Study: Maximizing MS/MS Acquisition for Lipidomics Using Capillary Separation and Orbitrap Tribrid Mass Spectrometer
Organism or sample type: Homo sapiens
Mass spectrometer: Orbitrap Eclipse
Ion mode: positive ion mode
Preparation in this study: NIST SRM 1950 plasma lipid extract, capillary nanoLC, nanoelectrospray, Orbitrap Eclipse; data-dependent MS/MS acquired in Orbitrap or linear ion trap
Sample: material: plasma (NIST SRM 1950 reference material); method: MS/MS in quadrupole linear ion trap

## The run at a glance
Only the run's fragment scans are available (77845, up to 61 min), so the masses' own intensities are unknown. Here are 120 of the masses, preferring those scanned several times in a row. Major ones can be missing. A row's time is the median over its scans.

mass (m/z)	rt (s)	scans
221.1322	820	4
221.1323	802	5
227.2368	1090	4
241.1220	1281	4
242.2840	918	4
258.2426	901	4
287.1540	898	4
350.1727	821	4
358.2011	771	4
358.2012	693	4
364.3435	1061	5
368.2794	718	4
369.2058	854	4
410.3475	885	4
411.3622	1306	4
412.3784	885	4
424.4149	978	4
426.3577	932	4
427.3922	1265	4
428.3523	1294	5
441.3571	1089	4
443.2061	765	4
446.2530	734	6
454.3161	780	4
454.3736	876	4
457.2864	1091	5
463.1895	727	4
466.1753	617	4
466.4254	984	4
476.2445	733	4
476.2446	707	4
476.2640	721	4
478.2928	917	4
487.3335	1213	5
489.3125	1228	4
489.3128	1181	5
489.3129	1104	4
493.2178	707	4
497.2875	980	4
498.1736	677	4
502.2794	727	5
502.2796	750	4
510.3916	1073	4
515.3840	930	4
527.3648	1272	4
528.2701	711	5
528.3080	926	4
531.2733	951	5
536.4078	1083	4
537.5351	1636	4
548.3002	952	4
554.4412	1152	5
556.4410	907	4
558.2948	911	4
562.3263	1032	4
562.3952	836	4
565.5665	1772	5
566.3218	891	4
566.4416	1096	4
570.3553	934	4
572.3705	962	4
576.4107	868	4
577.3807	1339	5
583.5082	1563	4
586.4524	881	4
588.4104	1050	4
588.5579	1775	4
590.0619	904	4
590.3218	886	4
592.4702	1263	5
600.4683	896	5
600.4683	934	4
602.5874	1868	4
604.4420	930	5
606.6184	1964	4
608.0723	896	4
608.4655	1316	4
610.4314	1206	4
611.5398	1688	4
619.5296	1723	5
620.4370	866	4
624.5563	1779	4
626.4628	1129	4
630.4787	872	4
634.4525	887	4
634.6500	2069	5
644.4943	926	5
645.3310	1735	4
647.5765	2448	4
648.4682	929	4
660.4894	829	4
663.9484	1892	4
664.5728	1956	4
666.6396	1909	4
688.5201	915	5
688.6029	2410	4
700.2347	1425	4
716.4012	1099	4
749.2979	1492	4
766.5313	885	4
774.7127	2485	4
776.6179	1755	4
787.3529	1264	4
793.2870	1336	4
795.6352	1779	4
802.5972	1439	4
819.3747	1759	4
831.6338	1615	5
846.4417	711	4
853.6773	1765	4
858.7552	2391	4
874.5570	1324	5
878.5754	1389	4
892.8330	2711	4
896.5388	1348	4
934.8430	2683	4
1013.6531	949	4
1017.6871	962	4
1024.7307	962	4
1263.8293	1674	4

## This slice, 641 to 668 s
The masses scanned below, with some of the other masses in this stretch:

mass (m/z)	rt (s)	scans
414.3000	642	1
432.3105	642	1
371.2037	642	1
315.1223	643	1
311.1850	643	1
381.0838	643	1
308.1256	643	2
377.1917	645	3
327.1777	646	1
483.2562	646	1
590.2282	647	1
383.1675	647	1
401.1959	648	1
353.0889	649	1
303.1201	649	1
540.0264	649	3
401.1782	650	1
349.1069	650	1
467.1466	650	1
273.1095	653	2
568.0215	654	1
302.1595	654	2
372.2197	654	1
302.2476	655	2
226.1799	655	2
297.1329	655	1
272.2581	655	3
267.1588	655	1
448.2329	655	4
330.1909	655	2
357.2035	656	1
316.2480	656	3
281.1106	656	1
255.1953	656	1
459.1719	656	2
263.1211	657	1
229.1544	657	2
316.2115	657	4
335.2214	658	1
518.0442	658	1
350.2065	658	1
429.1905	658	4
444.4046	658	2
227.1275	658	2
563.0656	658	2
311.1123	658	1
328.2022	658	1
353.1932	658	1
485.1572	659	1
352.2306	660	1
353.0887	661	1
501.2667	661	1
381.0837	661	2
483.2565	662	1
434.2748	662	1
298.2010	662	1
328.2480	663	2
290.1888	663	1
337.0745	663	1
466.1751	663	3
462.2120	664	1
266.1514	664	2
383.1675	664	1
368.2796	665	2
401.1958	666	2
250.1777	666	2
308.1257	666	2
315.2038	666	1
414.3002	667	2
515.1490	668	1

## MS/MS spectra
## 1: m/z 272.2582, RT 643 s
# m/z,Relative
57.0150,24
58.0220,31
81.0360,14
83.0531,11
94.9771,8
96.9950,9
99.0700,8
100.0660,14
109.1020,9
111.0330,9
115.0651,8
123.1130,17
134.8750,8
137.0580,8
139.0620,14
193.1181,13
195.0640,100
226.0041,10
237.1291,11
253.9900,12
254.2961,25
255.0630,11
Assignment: Tentative composition C16H34NO2+. Much of the strong signal is not assigned to this ion.

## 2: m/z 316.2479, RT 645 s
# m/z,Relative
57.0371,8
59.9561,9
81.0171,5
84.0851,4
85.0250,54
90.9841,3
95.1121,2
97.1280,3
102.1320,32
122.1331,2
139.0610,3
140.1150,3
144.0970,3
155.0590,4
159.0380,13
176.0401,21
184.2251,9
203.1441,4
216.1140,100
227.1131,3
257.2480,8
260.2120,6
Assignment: Tentative composition C17H34NO4+. Much of the strong signal is not assigned to this ion.

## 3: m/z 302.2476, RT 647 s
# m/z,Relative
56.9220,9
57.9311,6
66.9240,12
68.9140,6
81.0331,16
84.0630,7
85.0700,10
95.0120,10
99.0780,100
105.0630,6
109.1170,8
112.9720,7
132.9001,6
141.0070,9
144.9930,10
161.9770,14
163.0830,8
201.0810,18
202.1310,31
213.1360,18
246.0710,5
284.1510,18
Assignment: No formula scored well. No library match.

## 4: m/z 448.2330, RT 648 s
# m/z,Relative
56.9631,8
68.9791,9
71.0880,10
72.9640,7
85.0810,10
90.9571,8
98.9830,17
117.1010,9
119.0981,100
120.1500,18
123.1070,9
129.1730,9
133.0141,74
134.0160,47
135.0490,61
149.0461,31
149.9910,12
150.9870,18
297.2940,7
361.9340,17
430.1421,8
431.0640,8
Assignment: Tentative composition C24H34NO7+. This scan alone may not settle the call.

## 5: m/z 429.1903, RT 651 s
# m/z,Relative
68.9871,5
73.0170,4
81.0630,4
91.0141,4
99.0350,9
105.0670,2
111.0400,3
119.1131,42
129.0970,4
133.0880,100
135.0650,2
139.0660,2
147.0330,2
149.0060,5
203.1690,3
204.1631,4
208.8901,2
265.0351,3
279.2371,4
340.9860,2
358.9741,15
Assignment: Tentative composition C24H29O7+. This ion alone may not settle the call. Much of the strong signal is not assigned to this ion.

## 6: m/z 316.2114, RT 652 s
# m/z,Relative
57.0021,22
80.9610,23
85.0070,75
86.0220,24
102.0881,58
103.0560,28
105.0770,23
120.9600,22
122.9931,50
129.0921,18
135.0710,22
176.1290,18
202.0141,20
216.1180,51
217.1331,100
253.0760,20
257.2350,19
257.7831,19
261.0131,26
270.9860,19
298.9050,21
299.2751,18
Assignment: Composition C16H30NO5+; not identified further. This scan alone may not settle the call. Much of the strong signal is not assigned to this ion.

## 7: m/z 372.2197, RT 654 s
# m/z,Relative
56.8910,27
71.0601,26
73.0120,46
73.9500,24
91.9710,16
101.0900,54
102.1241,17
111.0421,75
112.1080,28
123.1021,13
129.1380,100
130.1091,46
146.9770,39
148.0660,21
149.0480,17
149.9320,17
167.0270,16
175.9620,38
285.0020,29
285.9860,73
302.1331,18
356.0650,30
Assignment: No formula scored well. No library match.

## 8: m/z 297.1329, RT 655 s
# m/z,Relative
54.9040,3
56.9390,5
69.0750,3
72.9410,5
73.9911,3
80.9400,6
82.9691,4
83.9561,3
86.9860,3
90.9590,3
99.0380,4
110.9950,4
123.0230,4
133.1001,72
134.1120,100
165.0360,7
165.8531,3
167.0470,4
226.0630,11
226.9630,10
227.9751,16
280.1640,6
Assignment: Tentative composition C15H21O6+. This ion alone may not settle the call. Much of the strong signal is not assigned to this ion.

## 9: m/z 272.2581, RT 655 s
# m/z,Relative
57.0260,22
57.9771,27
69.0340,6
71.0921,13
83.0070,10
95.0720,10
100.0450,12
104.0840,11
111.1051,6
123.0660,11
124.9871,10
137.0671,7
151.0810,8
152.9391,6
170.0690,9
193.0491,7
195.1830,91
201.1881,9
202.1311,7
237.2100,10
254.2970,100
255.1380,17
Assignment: Tentative composition C16H34NO2+. Much of the strong signal is not assigned to this ion.

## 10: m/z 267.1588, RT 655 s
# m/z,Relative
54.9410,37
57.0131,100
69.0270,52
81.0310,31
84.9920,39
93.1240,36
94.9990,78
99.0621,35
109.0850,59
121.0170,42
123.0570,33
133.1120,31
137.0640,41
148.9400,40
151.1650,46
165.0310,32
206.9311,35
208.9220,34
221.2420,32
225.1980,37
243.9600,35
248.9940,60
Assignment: No formula scored well. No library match.

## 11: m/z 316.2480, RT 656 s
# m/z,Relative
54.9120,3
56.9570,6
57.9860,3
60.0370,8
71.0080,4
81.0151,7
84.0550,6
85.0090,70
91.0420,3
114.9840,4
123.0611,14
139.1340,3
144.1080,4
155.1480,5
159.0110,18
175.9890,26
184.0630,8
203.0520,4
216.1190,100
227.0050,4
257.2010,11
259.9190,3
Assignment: Composition C17H34NO4+; not identified further. This scan alone may not settle the call. Much of the strong signal is not assigned to this ion.

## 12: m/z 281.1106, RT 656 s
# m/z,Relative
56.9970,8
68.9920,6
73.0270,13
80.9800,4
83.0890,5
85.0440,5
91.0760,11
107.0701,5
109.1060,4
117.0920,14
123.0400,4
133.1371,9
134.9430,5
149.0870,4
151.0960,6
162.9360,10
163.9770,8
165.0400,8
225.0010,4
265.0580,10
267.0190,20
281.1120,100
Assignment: No formula scored well. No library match.

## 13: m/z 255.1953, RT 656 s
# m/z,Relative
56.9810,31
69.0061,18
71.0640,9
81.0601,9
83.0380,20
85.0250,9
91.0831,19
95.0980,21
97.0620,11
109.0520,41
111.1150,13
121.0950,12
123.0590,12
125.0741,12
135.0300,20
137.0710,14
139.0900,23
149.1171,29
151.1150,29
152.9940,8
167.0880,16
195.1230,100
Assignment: Tentative composition C15H27O3+. This scan alone may not settle the call. Much of the strong signal is not assigned to this ion.

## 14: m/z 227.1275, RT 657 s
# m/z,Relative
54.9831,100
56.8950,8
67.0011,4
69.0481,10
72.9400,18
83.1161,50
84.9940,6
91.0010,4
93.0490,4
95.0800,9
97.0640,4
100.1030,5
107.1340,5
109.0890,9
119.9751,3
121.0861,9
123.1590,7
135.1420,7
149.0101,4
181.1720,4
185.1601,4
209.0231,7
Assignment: Composition C12H19O4+; not identified further. This scan alone may not settle the call. Much of the strong signal is not assigned to this ion.

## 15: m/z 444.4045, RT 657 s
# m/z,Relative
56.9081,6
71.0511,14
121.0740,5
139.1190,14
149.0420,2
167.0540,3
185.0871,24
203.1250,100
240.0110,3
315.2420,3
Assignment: Composition C26H54NO4+; not identified further. This scan alone may not settle the call. Much of the strong signal is not assigned to this ion.

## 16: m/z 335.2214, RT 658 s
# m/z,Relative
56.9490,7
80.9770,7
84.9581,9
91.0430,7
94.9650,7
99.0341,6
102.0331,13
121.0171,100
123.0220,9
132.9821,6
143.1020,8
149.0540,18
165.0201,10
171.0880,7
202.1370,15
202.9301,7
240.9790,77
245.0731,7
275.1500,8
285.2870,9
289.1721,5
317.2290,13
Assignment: Tentative composition C20H31O4+.

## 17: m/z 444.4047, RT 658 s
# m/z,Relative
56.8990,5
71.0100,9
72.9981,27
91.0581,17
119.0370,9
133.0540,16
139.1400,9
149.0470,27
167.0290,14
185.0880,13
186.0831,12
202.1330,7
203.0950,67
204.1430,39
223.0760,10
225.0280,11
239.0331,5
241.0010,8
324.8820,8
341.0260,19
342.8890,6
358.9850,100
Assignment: Tentative composition C26H54NO4+. Much of the strong signal is not assigned to this ion.

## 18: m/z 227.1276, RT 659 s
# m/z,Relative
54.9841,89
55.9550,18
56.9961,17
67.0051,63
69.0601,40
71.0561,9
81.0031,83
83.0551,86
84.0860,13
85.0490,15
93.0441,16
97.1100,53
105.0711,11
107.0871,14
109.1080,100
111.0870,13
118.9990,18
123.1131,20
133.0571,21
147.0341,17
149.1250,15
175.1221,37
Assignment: Composition C12H19O4+; not identified further. This scan alone may not settle the call. Much of the strong signal is not assigned to this ion.

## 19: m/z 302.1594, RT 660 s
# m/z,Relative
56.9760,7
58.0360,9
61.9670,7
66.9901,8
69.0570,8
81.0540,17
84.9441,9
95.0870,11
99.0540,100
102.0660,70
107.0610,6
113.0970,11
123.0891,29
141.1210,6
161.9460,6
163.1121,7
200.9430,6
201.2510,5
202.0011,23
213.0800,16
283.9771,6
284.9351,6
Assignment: Tentative composition C14H24NO6+. This scan alone may not settle the call.

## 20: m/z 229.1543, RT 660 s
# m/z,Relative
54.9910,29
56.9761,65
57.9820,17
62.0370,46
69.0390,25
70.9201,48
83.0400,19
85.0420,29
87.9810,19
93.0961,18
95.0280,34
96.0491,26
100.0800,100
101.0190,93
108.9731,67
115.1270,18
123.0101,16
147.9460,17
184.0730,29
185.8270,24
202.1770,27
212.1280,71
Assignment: Tentative composition C11H21N2O3+. This scan alone may not settle the call. Much of the strong signal is not assigned to this ion.

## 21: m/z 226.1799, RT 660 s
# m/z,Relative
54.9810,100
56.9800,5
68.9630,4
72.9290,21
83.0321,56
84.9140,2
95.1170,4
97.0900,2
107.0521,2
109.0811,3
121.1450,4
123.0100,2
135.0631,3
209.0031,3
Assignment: Tentative composition C13H24NO2+. This scan alone may not settle the call. Much of the strong signal is not assigned to this ion.

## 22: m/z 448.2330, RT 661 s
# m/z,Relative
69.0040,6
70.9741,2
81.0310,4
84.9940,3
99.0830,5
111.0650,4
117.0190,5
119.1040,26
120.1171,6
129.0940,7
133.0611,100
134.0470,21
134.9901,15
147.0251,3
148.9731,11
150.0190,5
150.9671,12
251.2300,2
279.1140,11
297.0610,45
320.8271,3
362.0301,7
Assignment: Tentative composition C24H34NO7+. This scan alone may not settle the call. Much of the strong signal is not assigned to this ion.

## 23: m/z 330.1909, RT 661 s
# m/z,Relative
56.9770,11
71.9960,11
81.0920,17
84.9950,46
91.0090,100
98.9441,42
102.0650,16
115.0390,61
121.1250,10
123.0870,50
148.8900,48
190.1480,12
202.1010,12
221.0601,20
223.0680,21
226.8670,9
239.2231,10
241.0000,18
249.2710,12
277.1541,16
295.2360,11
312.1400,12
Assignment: No formula scored well. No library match.

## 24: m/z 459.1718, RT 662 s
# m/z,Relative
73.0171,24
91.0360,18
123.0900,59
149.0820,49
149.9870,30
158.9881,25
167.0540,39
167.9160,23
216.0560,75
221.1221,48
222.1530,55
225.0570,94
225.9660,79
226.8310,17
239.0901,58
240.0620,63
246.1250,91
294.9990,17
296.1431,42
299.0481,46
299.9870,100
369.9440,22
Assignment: No formula scored well. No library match.

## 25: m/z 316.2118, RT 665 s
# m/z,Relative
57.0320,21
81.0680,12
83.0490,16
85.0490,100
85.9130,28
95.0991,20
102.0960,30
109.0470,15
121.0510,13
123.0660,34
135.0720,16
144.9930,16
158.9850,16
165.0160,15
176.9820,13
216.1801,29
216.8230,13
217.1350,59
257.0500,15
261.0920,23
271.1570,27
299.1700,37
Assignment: Composition C16H30NO5+; not identified further. This scan alone may not settle the call. Much of the strong signal is not assigned to this ion.

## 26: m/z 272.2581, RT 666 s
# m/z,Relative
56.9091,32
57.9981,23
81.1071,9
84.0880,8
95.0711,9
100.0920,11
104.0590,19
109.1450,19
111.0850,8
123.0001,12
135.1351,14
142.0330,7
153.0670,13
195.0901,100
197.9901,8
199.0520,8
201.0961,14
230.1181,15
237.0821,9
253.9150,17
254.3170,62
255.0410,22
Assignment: Tentative composition C16H34NO2+. Much of the strong signal is not assigned to this ion.

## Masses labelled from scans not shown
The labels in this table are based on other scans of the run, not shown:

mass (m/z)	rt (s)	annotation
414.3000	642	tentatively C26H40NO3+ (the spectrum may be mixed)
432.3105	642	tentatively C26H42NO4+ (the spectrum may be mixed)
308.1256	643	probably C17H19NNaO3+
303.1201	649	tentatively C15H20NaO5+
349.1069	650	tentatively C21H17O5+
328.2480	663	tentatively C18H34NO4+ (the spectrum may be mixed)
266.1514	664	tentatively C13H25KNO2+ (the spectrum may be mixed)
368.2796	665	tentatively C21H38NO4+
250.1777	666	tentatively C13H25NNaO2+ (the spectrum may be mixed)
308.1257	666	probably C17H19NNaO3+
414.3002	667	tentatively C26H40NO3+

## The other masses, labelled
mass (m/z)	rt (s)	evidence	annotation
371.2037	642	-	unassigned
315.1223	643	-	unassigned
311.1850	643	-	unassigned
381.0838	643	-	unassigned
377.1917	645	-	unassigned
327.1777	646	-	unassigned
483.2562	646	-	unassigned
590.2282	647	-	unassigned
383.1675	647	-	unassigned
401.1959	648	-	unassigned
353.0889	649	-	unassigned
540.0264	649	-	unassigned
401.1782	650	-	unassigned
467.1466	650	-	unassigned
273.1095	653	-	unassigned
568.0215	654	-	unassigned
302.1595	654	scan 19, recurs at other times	tentatively C14H24NO6+ (perhaps background, or a peak's tail)
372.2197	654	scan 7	unassigned
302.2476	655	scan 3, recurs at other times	unassigned (perhaps background, or a peak's tail)
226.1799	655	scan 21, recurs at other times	tentatively C13H24NO2+ (the spectrum may be mixed) (perhaps background, or a peak's tail)
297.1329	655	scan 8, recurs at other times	tentatively C15H21O6+ (the spectrum may be mixed) (perhaps background, or a peak's tail)
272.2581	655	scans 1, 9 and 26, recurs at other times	tentatively C16H34NO2+ (the spectrum may be mixed) (perhaps background, or a peak's tail)
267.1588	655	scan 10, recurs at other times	unassigned (perhaps background, or a peak's tail)
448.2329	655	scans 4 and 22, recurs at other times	tentatively C24H34NO7+ (perhaps background, or a peak's tail)
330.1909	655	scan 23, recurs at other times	unassigned (perhaps background, or a peak's tail)
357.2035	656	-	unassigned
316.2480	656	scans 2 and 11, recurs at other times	tentatively C17H34NO4+ (the spectrum may be mixed) (perhaps background, or a peak's tail)
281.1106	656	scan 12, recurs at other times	unassigned (perhaps background, or a peak's tail)
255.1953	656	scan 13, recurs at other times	tentatively C15H27O3+ (the spectrum may be mixed) (perhaps background, or a peak's tail)
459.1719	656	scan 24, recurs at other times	unassigned (perhaps background, or a peak's tail)
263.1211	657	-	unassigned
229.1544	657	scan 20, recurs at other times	tentatively C11H21N2O3+ (the spectrum may be mixed) (perhaps background, or a peak's tail)
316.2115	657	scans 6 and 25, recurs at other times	probably C16H30NO5+ (the spectrum may be mixed) (perhaps background, or a peak's tail)
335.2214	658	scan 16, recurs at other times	tentatively C20H31O4+ (perhaps background, or a peak's tail)
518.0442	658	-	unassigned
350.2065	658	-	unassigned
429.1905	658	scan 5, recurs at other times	tentatively C24H29O7+ (the spectrum may be mixed) (perhaps background, or a peak's tail)
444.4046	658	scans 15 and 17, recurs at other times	probably C26H54NO4+ (the spectrum may be mixed) (perhaps background, or a peak's tail)
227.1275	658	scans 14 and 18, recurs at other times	probably C12H19O4+ (the spectrum may be mixed) (perhaps background, or a peak's tail)
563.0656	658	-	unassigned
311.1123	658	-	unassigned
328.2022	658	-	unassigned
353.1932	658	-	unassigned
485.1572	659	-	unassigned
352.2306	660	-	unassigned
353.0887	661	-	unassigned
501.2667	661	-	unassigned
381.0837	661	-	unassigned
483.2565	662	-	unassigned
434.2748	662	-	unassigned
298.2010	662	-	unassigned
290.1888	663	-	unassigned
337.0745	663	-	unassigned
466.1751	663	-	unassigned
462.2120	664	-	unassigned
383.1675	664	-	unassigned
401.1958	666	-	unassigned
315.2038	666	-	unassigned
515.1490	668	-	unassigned